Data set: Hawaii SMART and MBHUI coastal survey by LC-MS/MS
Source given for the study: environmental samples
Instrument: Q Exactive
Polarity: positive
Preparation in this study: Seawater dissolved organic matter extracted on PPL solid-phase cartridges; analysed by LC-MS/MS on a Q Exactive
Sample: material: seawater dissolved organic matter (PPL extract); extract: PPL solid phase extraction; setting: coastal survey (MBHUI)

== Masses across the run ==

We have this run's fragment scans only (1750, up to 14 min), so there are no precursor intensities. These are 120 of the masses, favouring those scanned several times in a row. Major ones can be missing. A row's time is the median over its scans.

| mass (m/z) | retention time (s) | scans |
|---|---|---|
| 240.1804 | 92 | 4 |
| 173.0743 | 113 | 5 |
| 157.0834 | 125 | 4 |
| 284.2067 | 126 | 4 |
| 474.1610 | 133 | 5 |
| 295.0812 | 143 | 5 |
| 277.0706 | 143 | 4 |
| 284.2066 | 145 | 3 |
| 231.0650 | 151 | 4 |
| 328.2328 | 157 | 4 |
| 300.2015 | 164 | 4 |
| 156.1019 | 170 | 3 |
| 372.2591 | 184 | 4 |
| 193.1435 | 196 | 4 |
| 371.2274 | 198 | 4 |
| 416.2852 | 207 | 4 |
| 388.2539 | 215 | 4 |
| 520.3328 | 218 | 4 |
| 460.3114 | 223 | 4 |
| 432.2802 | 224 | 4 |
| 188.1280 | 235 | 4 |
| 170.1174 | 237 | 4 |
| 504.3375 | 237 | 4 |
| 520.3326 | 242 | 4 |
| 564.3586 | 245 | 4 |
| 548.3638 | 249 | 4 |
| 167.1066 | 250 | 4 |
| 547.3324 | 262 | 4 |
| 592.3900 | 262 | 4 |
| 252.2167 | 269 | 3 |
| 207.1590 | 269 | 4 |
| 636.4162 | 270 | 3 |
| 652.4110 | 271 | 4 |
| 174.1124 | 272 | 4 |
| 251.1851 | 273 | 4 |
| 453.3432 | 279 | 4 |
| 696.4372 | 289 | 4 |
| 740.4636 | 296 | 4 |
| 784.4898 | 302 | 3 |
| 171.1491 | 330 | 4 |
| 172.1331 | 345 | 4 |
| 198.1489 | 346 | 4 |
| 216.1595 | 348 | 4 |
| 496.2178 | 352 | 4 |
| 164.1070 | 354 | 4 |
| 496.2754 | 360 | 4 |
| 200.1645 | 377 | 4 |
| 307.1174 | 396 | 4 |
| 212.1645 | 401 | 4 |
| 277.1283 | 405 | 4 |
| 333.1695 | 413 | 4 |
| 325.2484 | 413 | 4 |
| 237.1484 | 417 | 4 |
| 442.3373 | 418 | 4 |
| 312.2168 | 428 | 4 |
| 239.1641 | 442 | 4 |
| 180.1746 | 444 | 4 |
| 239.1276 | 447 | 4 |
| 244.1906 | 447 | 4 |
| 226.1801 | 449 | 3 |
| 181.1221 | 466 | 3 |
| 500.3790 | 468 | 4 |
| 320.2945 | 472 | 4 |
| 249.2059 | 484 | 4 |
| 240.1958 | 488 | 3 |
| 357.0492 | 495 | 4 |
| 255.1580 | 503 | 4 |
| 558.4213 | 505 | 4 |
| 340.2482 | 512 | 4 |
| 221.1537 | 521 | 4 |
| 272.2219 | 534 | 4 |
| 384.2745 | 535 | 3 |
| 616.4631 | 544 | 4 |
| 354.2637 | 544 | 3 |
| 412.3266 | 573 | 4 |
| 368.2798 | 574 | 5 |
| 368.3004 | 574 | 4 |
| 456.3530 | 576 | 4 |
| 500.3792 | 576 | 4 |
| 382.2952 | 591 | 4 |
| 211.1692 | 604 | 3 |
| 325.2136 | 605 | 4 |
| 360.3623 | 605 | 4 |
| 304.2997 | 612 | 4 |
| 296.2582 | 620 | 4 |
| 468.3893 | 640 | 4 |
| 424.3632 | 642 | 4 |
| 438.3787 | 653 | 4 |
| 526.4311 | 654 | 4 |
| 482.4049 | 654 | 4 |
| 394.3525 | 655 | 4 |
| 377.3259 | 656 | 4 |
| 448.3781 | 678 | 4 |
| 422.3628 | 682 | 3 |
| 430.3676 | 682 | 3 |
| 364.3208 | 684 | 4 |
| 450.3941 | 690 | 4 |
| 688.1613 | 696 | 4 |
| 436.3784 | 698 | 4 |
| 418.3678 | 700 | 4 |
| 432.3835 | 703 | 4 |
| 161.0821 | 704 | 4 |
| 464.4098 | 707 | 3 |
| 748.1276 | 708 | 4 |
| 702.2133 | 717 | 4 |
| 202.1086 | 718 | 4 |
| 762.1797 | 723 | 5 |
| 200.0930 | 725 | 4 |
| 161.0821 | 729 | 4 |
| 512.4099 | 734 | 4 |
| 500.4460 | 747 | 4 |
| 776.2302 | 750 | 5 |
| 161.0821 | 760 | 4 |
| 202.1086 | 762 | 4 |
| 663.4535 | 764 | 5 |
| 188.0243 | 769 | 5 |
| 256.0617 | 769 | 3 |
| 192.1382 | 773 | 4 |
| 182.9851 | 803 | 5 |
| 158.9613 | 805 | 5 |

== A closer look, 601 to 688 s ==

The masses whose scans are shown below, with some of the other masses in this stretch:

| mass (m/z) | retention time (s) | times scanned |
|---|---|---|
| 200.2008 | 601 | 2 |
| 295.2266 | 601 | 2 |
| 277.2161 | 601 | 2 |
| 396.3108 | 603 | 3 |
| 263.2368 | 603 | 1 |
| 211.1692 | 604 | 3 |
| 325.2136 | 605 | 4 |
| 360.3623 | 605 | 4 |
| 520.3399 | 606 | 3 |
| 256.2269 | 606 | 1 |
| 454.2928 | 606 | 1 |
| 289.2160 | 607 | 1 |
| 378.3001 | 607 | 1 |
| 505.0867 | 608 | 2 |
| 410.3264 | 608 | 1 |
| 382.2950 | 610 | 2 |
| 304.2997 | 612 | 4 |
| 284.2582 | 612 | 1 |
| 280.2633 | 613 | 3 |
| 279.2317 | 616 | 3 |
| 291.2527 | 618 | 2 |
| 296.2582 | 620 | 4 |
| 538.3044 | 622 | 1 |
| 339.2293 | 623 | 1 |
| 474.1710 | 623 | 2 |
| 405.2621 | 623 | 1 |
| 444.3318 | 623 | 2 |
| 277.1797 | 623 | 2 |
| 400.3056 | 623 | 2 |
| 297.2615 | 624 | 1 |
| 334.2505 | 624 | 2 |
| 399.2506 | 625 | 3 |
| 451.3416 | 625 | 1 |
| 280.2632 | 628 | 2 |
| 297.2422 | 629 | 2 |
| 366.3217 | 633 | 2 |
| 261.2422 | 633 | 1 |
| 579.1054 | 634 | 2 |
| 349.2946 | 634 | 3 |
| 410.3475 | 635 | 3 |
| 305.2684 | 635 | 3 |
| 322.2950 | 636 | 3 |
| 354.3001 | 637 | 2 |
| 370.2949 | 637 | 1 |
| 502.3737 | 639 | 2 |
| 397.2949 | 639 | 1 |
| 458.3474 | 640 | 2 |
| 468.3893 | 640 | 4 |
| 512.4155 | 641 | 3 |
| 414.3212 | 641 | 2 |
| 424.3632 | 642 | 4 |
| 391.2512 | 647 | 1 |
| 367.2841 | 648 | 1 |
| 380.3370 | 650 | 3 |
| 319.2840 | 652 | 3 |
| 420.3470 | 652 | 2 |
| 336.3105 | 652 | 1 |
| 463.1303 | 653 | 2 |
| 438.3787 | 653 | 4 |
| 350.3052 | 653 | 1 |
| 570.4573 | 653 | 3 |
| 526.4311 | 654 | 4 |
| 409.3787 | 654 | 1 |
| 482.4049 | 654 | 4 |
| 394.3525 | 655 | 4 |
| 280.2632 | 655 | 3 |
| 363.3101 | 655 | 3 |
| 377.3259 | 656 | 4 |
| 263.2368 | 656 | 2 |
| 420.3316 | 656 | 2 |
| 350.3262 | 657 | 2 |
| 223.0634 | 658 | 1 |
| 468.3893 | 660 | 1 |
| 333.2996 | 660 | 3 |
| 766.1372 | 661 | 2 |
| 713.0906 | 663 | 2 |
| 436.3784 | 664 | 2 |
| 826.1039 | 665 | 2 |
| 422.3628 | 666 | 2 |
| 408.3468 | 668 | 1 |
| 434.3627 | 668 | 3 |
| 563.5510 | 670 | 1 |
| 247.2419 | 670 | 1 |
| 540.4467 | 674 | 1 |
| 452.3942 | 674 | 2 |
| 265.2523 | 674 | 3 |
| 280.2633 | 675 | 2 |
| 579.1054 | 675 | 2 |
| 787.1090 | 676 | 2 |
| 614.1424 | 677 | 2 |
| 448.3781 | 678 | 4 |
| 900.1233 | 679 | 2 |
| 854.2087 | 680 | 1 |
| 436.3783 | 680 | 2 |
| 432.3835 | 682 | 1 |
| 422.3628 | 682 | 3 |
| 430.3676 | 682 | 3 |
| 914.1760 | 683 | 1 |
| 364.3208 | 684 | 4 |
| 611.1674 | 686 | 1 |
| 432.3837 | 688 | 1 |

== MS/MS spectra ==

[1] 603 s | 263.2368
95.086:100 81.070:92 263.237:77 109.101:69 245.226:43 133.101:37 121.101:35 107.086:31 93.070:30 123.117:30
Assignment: Composition C18H31O+; not identified further.
Assigned peaks:
- 81.070 C6H9+ loss of C12H22O
- 93.070 C7H9+ loss of C11H22O
- 95.086 C7H11+ loss of C11H20O
- 107.086 C8H11+ loss of C10H20O
- 109.101 C8H13+ loss of C10H18O
- 121.101 C9H13+ loss of C9H18O
- 123.117 C9H15+ loss of C9H16O
- 133.101 C10H13+ loss of C8H18O
- 245.226 C18H29+ loss of H2O
- 263.237 C18H31O+ (precursor)

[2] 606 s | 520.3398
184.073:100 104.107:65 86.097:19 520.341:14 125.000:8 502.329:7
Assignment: [M+H]+ of LPC 18:2, C26H50NO7P (rule-based lipid annotation). Double-bond position and branching are not determined.
Assigned peaks:
- 86.097 C5H12N+
- 104.107 C5H14NO+
- 125.000 C2H6O4P+
- 184.073 C5H15NO4P+
- 520.341 C26H51NO7P+ (precursor)

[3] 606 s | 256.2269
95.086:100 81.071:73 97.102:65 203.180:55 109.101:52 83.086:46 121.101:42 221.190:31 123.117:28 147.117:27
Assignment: Composition C15H30NO2+; not identified further.
Assigned peaks:
- 81.071 C6H9+ loss of C9H21NO2
- 83.086 C6H11+ loss of C9H19NO2
- 95.086 C7H11+ loss of C8H19NO2
- 97.102 C7H13+ loss of C8H17NO2
- 109.101 C8H13+ loss of C7H17NO2
- 121.101 C9H13+
- 123.117 C9H15+ loss of C6H15NO2
- 203.180 C15H23+ loss of 2 H2O + NH3
- 221.190 C15H25O+ loss of H2O + NH3

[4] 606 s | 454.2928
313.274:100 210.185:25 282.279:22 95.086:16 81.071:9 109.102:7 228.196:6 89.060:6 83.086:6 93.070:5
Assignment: LPE 16:0, C21H44NO7P, [M+H]+; lysophosphatidylethanolamine by its class-specific fragments. Branching and the place of the chain on the backbone are not determined.
Assigned peaks:
- 81.071 C6H9+
- 83.086 C6H11+
- 89.060 C4H9O2+
- 93.070 C7H9+
- 95.086 C7H11+
- 109.102 C8H13+
- 210.185 C13H24NO+
- 228.196 C13H26NO2+
- 282.279 C18H36NO+ loss of C3H9O6P
- 313.274 C19H37O3+ loss of C2H8NO4P

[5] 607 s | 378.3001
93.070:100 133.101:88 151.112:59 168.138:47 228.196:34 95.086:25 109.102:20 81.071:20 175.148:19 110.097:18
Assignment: Composition C23H40NO3+; not identified further. Another ion of the same compound would help confirm this.
Assigned peaks:
- 81.071 C6H9+
- 93.070 C7H9+
- 95.086 C7H11+
- 109.102 C8H13+
- 110.097 C7H12N+
- 133.101 C10H13+
- 151.112 C10H15O+
- 168.138 C10H18NO+
- 175.148 C13H19+
- 228.196 C13H26NO2+ loss of C10H14O

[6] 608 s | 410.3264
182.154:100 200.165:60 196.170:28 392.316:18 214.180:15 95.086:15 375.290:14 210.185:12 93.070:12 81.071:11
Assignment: Composition C24H44NO4+; not identified further.
Assigned peaks:
- 81.071 C6H9+
- 93.070 C7H9+
- 95.086 C7H11+
- 182.154 C11H20NO+
- 196.170 C12H22NO+
- 200.165 C11H22NO2+
- 210.185 C13H24NO+
- 214.180 C12H24NO2+ loss of C12H20O2
- 375.290 C24H39O3+ loss of H2O + NH3
- 392.316 C24H42NO3+ loss of H2O

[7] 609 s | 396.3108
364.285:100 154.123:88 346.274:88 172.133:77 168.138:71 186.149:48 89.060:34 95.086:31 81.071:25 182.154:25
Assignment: Composition C23H42NO4+; not identified further.
Assigned peaks:
- 81.071 C6H9+
- 95.086 C7H11+
- 154.123 C9H16NO+
- 168.138 C10H18NO+
- 172.133 C9H18NO2+
- 182.154 C11H20NO+
- 186.149 C10H20NO2+
- 346.274 C22H36NO2+
- 364.285 C22H38NO3+ loss of CH4O

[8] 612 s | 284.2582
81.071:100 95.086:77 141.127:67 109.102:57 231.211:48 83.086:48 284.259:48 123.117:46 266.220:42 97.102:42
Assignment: Composition C17H34NO2+; not identified further.
Assigned peaks:
- 81.071 C6H9+
- 83.086 C6H11+
- 95.086 C7H11+ loss of C10H23NO2
- 97.102 C7H13+ loss of C10H21NO2
- 109.102 C8H13+ loss of C9H21NO2
- 123.117 C9H15+ loss of C8H19NO2
- 141.127 C9H17O+ loss of C8H17NO
- 231.211 C17H27+ loss of 2 H2O + NH3
- 284.259 C17H34NO2+ (precursor)

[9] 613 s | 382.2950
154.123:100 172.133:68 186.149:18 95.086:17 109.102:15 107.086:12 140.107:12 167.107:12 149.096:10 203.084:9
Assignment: Composition C22H40NO4+; not identified further.
Assigned peaks:
- 95.086 C7H11+
- 107.086 C8H11+
- 109.102 C8H13+
- 140.107 C8H14NO+
- 149.096 C10H13O+
- 154.123 C9H16NO+
- 167.107 C10H15O2+
- 172.133 C9H18NO2+
- 186.149 C10H20NO2+ loss of C12H20O2

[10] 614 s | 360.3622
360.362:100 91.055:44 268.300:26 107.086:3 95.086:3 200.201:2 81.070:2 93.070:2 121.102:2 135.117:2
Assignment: Cetalkonium, CCCCCCCCCCCCCCCC[N+](C)(C)Cc1ccccc1 or a close isomer (C25H46N, [M]+). Likely class: Benzene and substituted derivatives.
Assigned peaks:
- 81.070 C6H9+
- 91.055 C7H7+
- 93.070 C7H9+
- 95.086 C7H11+
- 107.086 C8H11+
- 121.102 C9H13+
- 135.117 C10H15+
- 268.300 C18H38N+ loss of C7H8
- 360.362 C25H46N+ (precursor)

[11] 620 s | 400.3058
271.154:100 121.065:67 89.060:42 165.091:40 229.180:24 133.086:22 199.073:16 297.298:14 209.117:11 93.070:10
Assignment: [M+NH4]+ of C22H38O5; a weak lead is Triton X-45(n=4), CC(C)(C)CC(C)(C)c1ccc(OCCOCCOCCOCCO)cc1 or something close to it.
Assigned peaks:
- 93.070 C7H9+
- 121.065 C8H9O+
- 165.091 C10H13O2+
- 209.117 C12H17O3+
- 229.180 C13H25O3+ loss of C9H17NO2
- 271.154 C14H23O5+ loss of C8H19N
Chance of each structure for C22H38O5 [M+NH4]+:
- 0.35 Triton X-45(n=4), CC(C)(C)CC(C)(C)c1ccc(OCCOCCOCCOCCO)cc1
- 0.65 other

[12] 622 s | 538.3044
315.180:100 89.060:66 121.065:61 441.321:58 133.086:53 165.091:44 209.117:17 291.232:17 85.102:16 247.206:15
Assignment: Composition C25H48NO9S+; not identified further.
Assigned peaks:
- 85.102 C6H13+
- 89.060 C4H9O2+
- 121.065 C8H9O+
- 133.086 C6H13O3+
- 165.091 C10H13O2+
- 209.117 C12H17O3+
- 247.206 C17H27O+
- 291.232 C19H31O2+
- 441.321 C25H45O6+ loss of H3NO3S

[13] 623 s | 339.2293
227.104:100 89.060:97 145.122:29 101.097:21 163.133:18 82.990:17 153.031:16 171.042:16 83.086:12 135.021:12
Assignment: Best ion formula, uncertain: C16H36O5P+.
Assigned peaks:
- 82.990 H4O3P+
- 83.086 C6H11+
- 89.060 C4H9O2+
- 101.097 C6H13O+
- 135.021 C4H8O3P+
- 145.122 C8H17O2+ loss of C8H19O3P
- 153.031 C4H10O4P+ loss of C12H26O
- 171.042 C4H12O5P+ loss of C12H24
- 227.104 C8H20O5P+ loss of C8H16

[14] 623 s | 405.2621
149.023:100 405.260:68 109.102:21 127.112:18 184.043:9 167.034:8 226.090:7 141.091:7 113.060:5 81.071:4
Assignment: Appears at about the same time as scan 11, and together they fit one molecule, C22H38O5, as [M+NH4]+ there and [M+Na]+ here. From this scan alone: Small ions: 149.023 C8H5O3+, 141.091 C8H13O2+, 127.112 C8H15O+, 113.060 C6H9O2+, 109.102 C8H13+. Possible markers: 149.023 (phthalate). Ranked ion formulas (unconfirmed): C24H37O5+ 0.40. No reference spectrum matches. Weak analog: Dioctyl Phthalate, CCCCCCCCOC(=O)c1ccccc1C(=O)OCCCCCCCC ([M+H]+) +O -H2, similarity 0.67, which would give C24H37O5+.

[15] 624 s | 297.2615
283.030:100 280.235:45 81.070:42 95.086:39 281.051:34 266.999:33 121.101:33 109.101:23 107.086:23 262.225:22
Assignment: Composition C18H34NO2+; not identified further. The selected precursor is its M+1 isotope peak.

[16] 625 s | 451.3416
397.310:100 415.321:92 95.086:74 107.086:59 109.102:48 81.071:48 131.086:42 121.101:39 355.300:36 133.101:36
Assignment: Composition C27H47O5+; not identified further.
Assigned peaks:
- 81.071 C6H9+
- 95.086 C7H11+
- 107.086 C8H11+
- 109.102 C8H13+
- 121.101 C9H13+
- 131.086 C10H11+
- 133.101 C10H13+
- 355.300 C25H39O+
- 415.321 C27H43O3+ loss of 2 H2O

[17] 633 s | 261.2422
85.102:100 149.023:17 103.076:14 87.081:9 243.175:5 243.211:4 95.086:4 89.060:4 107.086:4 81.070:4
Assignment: C15H33O3+; most likely C15H32O3 as [M+H]+. No structure assigned.
Assigned peaks:
- 85.102 C6H13+ loss of C9H20O3
- 87.081 C5H11O+ loss of C10H22O2
- 95.086 C7H11+
- 103.076 C5H11O2+ loss of C10H22O
Chance of each structure for C15H32O3 [M+H]+:
- 0.12 CCCCCCCCCCOCCOCC(C)O (in silico)
- 0.88 other

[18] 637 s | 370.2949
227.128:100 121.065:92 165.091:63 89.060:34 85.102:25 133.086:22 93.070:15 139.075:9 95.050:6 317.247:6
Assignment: C21H40NO4+; most likely C21H36O4 as [M+NH4]+. No structure assigned. Likely class: Phenol ethers.
Assigned peaks:
- 85.102 C6H13+
- 93.070 C7H9+
- 95.050 C6H7O+
- 121.065 C8H9O+
- 139.075 C8H11O2+
- 165.091 C10H13O2+
- 227.128 C12H19O4+ loss of C9H21N
Chance of each structure for C21H36O4 [M+NH4]+:
- 0.29 CCCCCCC(C)(C)c1ccc(OCCOCCOCCO)cc1
- 0.71 other

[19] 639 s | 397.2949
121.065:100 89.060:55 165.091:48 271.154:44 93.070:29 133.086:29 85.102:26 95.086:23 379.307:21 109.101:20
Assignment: C23H41O5+; most likely C23H40O5 as [M+H]+. No structure assigned.
Assigned peaks:
- 85.102 C6H13+
- 93.070 C7H9+
- 95.086 C7H11+
- 109.101 C8H13+
- 121.065 C8H9O+
- 165.091 C10H13O2+
- 271.154 C14H23O5+ loss of C9H18
Chance of each structure for C23H40O5 [M+H]+:
- 0.25 CCCCCCC(C)(C)c1ccc(OCCOCCOCCOCCO)cc1
- 0.19 nonoxynol 4, CCCCCCCCCc1ccc(OCCOCCOCCOCCO)cc1
- 0.56 other

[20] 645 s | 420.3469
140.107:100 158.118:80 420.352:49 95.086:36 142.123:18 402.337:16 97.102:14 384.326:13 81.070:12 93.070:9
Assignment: C26H46NO3+; most likely C26H45NO3 as [M+H]+. No structure assigned.
Assigned peaks:
- 81.070 C6H9+
- 93.070 C7H9+
- 95.086 C7H11+
- 97.102 C7H13+
- 140.107 C8H14NO+
- 142.123 C8H16NO+
- 158.118 C8H16NO2+
- 384.326 C26H42NO+ loss of 2 H2O
- 402.337 C26H44NO2+ loss of H2O
- 420.352 C26H46NO3+ (precursor)

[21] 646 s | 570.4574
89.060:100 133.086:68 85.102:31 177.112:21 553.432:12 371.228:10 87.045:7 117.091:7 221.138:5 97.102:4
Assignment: Level 3: related to the [M+NH4]+ ion of Polidocanol, CCCCCCCCCCCCOCCOCCOCCOCCOCCOCCOCCOCCOCCO, with -CH2O (-30.0106 Da). Formula C29H60O9, [M+NH4]+. The formula is firmer than the structure.
Assigned peaks:
- 85.102 C6H13+
- 87.045 C4H7O2+
- 89.060 C4H9O2+
- 97.102 C7H13+
- 117.091 C6H13O2+
- 133.086 C6H13O3+
- 177.112 C8H17O4+
- 221.138 C10H21O5+
- 371.228 C16H35O9+ loss of C13H29N
- 553.432 C29H61O9+ loss of NH3

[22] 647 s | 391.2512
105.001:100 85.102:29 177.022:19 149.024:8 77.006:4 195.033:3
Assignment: C20H39O5S+; most likely C20H38O5S as [M+H]+. No structure assigned.
Assigned peaks:
- 85.102 C6H13+
- 105.001 C3H5O2S+
- 177.022 C6H9O4S+

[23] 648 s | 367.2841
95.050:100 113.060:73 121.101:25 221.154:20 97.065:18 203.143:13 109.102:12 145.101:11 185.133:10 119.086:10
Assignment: Composition C22H39O4+; not identified further.
Assigned peaks:
- 95.050 C6H7O+
- 97.065 C6H9O+
- 109.102 C8H13+
- 113.060 C6H9O2+
- 119.086 C9H11+
- 121.101 C9H13+
- 145.101 C11H13+
- 185.133 C14H17+
- 221.154 C14H21O2+ loss of C8H18O2

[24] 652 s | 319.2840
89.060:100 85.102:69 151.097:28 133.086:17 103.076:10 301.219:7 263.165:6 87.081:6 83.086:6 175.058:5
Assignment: Composition C18H39O4+; not identified further. Likely class: Organooxygen compounds.
Assigned peaks:
- 83.086 C6H11+
- 85.102 C6H13+
- 87.081 C5H11O+
- 103.076 C5H11O2+
- 151.097 C6H15O4+ loss of C12H24

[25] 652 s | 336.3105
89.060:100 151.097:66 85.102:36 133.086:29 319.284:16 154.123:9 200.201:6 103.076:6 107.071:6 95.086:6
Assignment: Likely Triethylene Glycol Monododecyl Ether, CCCCCCCCCCCCOCCOCCOCCO or a close isomer (C18H38O4, [M+NH4]+).
Assigned peaks:
- 85.102 C6H13+
- 95.086 C7H11+
- 103.076 C5H11O2+
- 107.071 C4H11O3+
- 151.097 C6H15O4+ loss of C12H27N
- 154.123 C9H16NO+

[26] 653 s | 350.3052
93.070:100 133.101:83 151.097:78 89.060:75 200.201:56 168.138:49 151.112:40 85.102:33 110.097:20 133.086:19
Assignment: Composition C22H40NO2+; not identified further.
Assigned peaks:
- 85.102 C6H13+
- 93.070 C7H9+
- 110.097 C7H12N+
- 133.101 C10H13+
- 151.112 C10H15O+ loss of C12H25NO
- 168.138 C10H18NO+ loss of C12H22O
- 200.201 C12H26NO+ loss of C10H14O

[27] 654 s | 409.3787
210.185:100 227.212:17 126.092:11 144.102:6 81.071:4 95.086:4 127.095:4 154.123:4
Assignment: Best ion formula, uncertain: C25H49N2O2+.
Assigned peaks:
- 81.071 C6H9+
- 95.086 C7H11+
- 126.092 C7H12NO+
- 144.102 C7H14NO2+
- 210.185 C13H24NO+ loss of C12H25NO
- 227.212 C13H27N2O+ loss of C12H22O

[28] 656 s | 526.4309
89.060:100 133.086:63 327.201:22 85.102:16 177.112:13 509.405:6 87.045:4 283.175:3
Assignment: C27H60NO8+; most likely C27H56O8 as [M+NH4]+. No structure assigned.
Assigned peaks:
- 85.102 C6H13+
- 87.045 C4H7O2+
- 327.201 C14H31O8+ loss of C13H29N
Chance of each structure for C27H56O8 [M+NH4]+:
- 0.19 CCCCCCCCCCCCCOCCOCCOCCOCCOCCOCCOCCO
- 0.10 CCCCCCCCCCCC(C)OCCOCCOCCOCCOCCOCCOCCO (in silico)
- 0.71 other

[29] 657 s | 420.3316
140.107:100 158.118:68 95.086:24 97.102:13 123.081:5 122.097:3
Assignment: Best ion formula, uncertain: C22H46NO6+.
Assigned peaks:
- 95.086 C7H11+
- 97.102 C7H13+
- 123.081 C8H11O+
- 140.107 C8H14NO+
- 158.118 C8H16NO2+

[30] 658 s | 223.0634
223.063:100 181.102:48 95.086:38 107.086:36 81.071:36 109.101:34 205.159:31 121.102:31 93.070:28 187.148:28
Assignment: Small ions: 107.086 C8H11+, 95.086 C7H11+, 93.070 C7H9+, 81.071 C6H9+. No formula scored well. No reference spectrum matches.

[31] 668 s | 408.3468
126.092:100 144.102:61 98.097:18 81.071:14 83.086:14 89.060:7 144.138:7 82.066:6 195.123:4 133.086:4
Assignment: C25H46NO3+; most likely C25H45NO3 as [M+H]+. No structure assigned.
Assigned peaks:
- 81.071 C6H9+
- 82.066 C5H8N+
- 83.086 C6H11+
- 98.097 C6H12N+
- 126.092 C7H12NO+
- 144.102 C7H14NO2+
- 144.138 C8H18NO+

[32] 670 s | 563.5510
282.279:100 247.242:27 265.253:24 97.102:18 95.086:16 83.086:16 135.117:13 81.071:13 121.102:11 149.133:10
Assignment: Composition C36H71N2O2+; not identified further. Likely class: Fatty Acyls.
Assigned peaks:
- 81.071 C6H9+
- 83.086 C6H11+
- 95.086 C7H11+
- 97.102 C7H13+
- 121.102 C9H13+
- 135.117 C10H15+
- 149.133 C11H17+
- 247.242 C18H31+
- 265.253 C18H33O+
- 282.279 C18H36NO+

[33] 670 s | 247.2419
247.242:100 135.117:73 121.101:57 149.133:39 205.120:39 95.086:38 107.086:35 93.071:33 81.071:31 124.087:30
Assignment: Composition C18H31+; not identified further. Possibly formed in the source.
Assigned peaks:
- 81.071 C6H9+ loss of C12H22
- 93.071 C7H9+ loss of C11H22
- 95.086 C7H11+ loss of C11H20
- 107.086 C8H11+ loss of C10H20
- 121.101 C9H13+ loss of C9H18
- 135.117 C10H15+ loss of C8H16
- 149.133 C11H17+ loss of C7H14
- 247.242 C18H31+ (precursor)

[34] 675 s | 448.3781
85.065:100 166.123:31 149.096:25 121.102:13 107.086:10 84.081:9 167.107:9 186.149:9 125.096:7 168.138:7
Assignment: Composition C28H50NO3+; not identified further.
Assigned peaks:
- 84.081 C5H10N+
- 85.065 C5H9O+
- 107.086 C8H11+
- 121.102 C9H13+
- 125.096 C8H13O+
- 149.096 C10H13O+
- 166.123 C10H16NO+
- 167.107 C10H15O2+
- 168.138 C10H18NO+
- 186.149 C10H20NO2+

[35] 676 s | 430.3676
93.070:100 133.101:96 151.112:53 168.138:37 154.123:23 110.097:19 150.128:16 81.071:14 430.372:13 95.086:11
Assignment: Composition C28H48NO2+; not identified further.
Assigned peaks:
- 81.071 C6H9+
- 93.070 C7H9+
- 95.086 C7H11+
- 110.097 C7H12N+
- 133.101 C10H13+
- 150.128 C10H16N+
- 151.112 C10H15O+
- 154.123 C9H16NO+
- 168.138 C10H18NO+
- 430.372 C28H48NO2+ (precursor)

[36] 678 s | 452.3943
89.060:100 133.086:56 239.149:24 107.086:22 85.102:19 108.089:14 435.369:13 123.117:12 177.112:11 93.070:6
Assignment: [M+NH4]+ of C24H50O6; a weak lead is CCCCCCCCCCCCCCOCCOCCOCCOCCOCCO or something close to it.
Assigned peaks:
- 85.102 C6H13+
- 93.070 C7H9+
- 107.086 C8H11+
- 123.117 C9H15+
- 239.149 C10H23O6+
- 435.369 C24H51O6+ loss of NH3
Chance of each structure for C24H50O6 [M+NH4]+:
- 0.22 CCCCCCCCCCCCCCOCCOCCOCCOCCOCCO
- 0.78 other

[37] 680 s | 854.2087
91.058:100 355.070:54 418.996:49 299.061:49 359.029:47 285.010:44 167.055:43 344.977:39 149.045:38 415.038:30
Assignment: Reads as siloxane background ion.

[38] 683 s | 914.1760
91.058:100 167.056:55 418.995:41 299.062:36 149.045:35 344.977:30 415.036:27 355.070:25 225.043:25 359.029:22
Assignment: Reads as siloxane background ion.

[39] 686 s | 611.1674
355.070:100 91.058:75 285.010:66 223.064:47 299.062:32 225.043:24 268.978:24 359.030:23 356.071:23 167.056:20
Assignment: Reads as siloxane background ion.

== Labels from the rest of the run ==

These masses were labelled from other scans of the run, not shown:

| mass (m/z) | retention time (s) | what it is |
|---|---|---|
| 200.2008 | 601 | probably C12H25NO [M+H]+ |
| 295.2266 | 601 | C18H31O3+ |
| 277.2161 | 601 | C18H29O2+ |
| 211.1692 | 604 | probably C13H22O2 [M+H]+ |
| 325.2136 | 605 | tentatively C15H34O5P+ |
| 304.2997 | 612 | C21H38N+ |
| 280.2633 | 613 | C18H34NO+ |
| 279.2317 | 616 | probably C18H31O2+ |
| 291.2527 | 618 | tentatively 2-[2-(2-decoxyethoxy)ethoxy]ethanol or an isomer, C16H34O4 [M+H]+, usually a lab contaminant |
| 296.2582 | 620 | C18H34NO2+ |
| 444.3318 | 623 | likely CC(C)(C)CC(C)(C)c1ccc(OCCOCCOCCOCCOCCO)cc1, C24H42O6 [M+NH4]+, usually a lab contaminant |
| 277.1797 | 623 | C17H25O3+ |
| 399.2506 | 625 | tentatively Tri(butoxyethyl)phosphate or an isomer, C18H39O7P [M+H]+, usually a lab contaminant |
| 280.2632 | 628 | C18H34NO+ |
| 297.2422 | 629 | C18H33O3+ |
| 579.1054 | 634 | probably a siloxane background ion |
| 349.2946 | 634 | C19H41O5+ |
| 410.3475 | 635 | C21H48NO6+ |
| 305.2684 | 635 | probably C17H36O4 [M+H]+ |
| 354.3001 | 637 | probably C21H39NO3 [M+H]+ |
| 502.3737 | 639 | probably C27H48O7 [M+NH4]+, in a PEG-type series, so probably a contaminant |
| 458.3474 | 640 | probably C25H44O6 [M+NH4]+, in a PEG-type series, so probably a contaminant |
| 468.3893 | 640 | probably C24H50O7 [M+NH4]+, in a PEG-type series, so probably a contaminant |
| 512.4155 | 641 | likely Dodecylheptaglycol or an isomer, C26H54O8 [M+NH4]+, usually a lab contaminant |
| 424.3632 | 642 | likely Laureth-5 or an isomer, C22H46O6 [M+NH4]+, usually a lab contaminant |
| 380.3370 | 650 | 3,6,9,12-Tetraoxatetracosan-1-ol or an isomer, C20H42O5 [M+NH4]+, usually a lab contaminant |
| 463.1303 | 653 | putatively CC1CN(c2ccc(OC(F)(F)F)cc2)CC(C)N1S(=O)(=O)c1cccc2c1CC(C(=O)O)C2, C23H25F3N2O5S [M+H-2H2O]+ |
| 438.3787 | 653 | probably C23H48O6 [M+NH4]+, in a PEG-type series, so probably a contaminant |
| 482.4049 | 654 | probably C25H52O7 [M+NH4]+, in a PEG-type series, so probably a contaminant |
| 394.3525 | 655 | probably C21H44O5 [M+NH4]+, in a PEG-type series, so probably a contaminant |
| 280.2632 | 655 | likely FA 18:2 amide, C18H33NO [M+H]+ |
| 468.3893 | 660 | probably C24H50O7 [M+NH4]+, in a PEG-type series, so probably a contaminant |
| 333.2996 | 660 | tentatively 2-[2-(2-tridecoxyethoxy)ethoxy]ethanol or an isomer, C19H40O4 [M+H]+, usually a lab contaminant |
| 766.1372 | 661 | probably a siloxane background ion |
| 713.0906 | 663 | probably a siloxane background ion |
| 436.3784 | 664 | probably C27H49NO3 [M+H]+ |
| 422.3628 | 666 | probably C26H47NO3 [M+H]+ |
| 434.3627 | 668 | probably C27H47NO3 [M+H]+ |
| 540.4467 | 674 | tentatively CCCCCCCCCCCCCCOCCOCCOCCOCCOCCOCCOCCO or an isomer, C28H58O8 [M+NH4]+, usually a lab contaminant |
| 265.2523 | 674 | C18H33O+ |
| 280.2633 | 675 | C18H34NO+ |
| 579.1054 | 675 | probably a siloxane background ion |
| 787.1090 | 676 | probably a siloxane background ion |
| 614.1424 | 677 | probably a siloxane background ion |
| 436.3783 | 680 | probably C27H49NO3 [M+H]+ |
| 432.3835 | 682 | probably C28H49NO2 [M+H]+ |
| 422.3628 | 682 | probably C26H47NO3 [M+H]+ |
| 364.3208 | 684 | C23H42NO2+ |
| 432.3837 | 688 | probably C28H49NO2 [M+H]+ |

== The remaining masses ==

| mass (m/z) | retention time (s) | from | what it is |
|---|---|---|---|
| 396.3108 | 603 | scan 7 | C23H42NO4+ |
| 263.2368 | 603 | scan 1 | C18H31O+ |
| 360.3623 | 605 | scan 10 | Cetalkonium or an isomer, C25H46N [M]+, usually a lab contaminant |
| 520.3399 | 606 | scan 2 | LPC 18:2, C26H50NO7P [M+H]+ |
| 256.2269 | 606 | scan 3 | C15H30NO2+ |
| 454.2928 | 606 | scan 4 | LPE 16:0, C21H44NO7P [M+H]+ |
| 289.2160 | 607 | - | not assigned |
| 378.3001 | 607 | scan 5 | probably C23H40NO3+ |
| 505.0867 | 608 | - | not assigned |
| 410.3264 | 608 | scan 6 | C24H44NO4+ |
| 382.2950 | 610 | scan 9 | C22H40NO4+ |
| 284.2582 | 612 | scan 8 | C17H34NO2+ |
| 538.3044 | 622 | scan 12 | C25H48NO9S+ |
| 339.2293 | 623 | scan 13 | tentatively C16H36O5P+ |
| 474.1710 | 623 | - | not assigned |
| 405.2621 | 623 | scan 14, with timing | probably [M+Na]+ of the molecule that gives 400.3056 (tentatively Triton X-45(n=4) or an isomer), usually a lab contaminant |
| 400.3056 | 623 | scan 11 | tentatively Triton X-45(n=4) or an isomer, C22H38O5 [M+NH4]+, usually a lab contaminant |
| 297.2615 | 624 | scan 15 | perhaps an isotope peak of C18H34NO2+ |
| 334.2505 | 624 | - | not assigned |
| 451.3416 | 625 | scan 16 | C27H47O5+ |
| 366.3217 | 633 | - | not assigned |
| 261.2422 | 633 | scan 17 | probably C15H32O3 [M+H]+ |
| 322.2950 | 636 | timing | probably [M+NH4]+ of the molecule that gives 305.2684 (C17H36O4) |
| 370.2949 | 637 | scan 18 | probably C21H36O4 [M+NH4]+, in a PEG-type series, so probably a contaminant |
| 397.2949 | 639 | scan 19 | probably C23H40O5 [M+H]+ |
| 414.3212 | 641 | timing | probably [M+NH4]+ of the molecule that gives 397.2949 (C23H40O5) |
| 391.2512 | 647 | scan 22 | probably C20H38O5S [M+H]+ |
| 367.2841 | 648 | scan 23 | C22H39O4+ |
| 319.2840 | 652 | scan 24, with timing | probably [M+H]+ of the molecule that gives 336.3105 (likely Triethylene Glycol Monododecyl Ether or an isomer), usually a lab contaminant |
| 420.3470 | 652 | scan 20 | probably C26H45NO3 [M+H]+ |
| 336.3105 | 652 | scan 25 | likely Triethylene Glycol Monododecyl Ether or an isomer, C18H38O4 [M+NH4]+, usually a lab contaminant |
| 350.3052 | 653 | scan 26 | C22H40NO2+ |
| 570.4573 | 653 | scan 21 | probably C29H60O9 [M+NH4]+, in a PEG-type series, so probably a contaminant |
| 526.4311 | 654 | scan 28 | probably C27H56O8 [M+NH4]+, in a PEG-type series, so probably a contaminant |
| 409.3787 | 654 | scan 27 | tentatively C25H49N2O2+ |
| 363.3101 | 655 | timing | probably [M+H]+ of the molecule that gives 380.3370 (3,6,9,12-Tetraoxatetracosan-1-ol or an isomer), usually a lab contaminant |
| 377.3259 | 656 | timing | probably [M+H]+ of the molecule that gives 394.3525 (C21H44O5), in a PEG-type series, so probably a contaminant |
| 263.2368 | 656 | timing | probably [M+H-NH3]+ of the molecule that gives 280.2632 (likely FA 18:2 amide) |
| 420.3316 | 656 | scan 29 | tentatively C22H46NO6+ |
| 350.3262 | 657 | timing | probably [M+NH4]+ of the molecule that gives 333.2996 (tentatively 2-[2-(2-tridecoxyethoxy)ethoxy]ethanol or an isomer), usually a lab contaminant |
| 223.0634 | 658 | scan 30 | not assigned |
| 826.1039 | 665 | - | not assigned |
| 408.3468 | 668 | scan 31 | probably C25H45NO3 [M+H]+ |
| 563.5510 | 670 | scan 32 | C36H71N2O2+ |
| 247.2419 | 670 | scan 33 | C18H31+ |
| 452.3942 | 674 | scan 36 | tentatively CCCCCCCCCCCCCCOCCOCCOCCOCCOCCO or an isomer, C24H50O6 [M+NH4]+, usually a lab contaminant |
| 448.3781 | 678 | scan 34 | C28H50NO3+ |
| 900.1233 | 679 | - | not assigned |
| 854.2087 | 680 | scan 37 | probably a siloxane background ion |
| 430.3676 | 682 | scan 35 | C28H48NO2+ |
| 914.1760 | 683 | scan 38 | probably a siloxane background ion |
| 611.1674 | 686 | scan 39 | probably a siloxane background ion |

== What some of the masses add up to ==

- At 623 s, 2 masses probably come from one molecule, tentatively Triton X-45(n=4) or an isomer (C22H38O5), usually a lab contaminant: 400.3056 [M+NH4]+ and 405.2621 [M+Na]+.
- At 635 s, 2 masses probably come from one molecule, C17H36O4: 305.2684 [M+H]+ and 322.2950 [M+NH4]+.
- At 639 s, 2 masses probably come from one molecule, C23H40O5: 397.2949 [M+H]+ and 414.3212 [M+NH4]+.
- At 650 s, 2 masses probably come from one molecule, 3,6,9,12-Tetraoxatetracosan-1-ol or an isomer (C20H42O5), usually a lab contaminant: 380.3370 [M+NH4]+ and 363.3101 [M+H]+.
- At 652 s, 2 masses probably come from one molecule, likely Triethylene Glycol Monododecyl Ether or an isomer (C18H38O4), usually a lab contaminant: 336.3105 [M+NH4]+ and 319.2840 [M+H]+.
- At 655 s, 2 masses probably come from one molecule, C21H44O5, in a PEG-type series, so probably a contaminant: 394.3525 [M+NH4]+ and 377.3259 [M+H]+.
- At 655 s, 2 masses probably come from one molecule, likely FA 18:2 amide (C18H33NO): 280.2632 [M+H]+ and 263.2368 [M+H-NH3]+.
- At 660 s, 2 masses probably come from one molecule, tentatively 2-[2-(2-tridecoxyethoxy)ethoxy]ethanol or an isomer (C19H40O4), usually a lab contaminant: 333.2996 [M+H]+ and 350.3262 [M+NH4]+.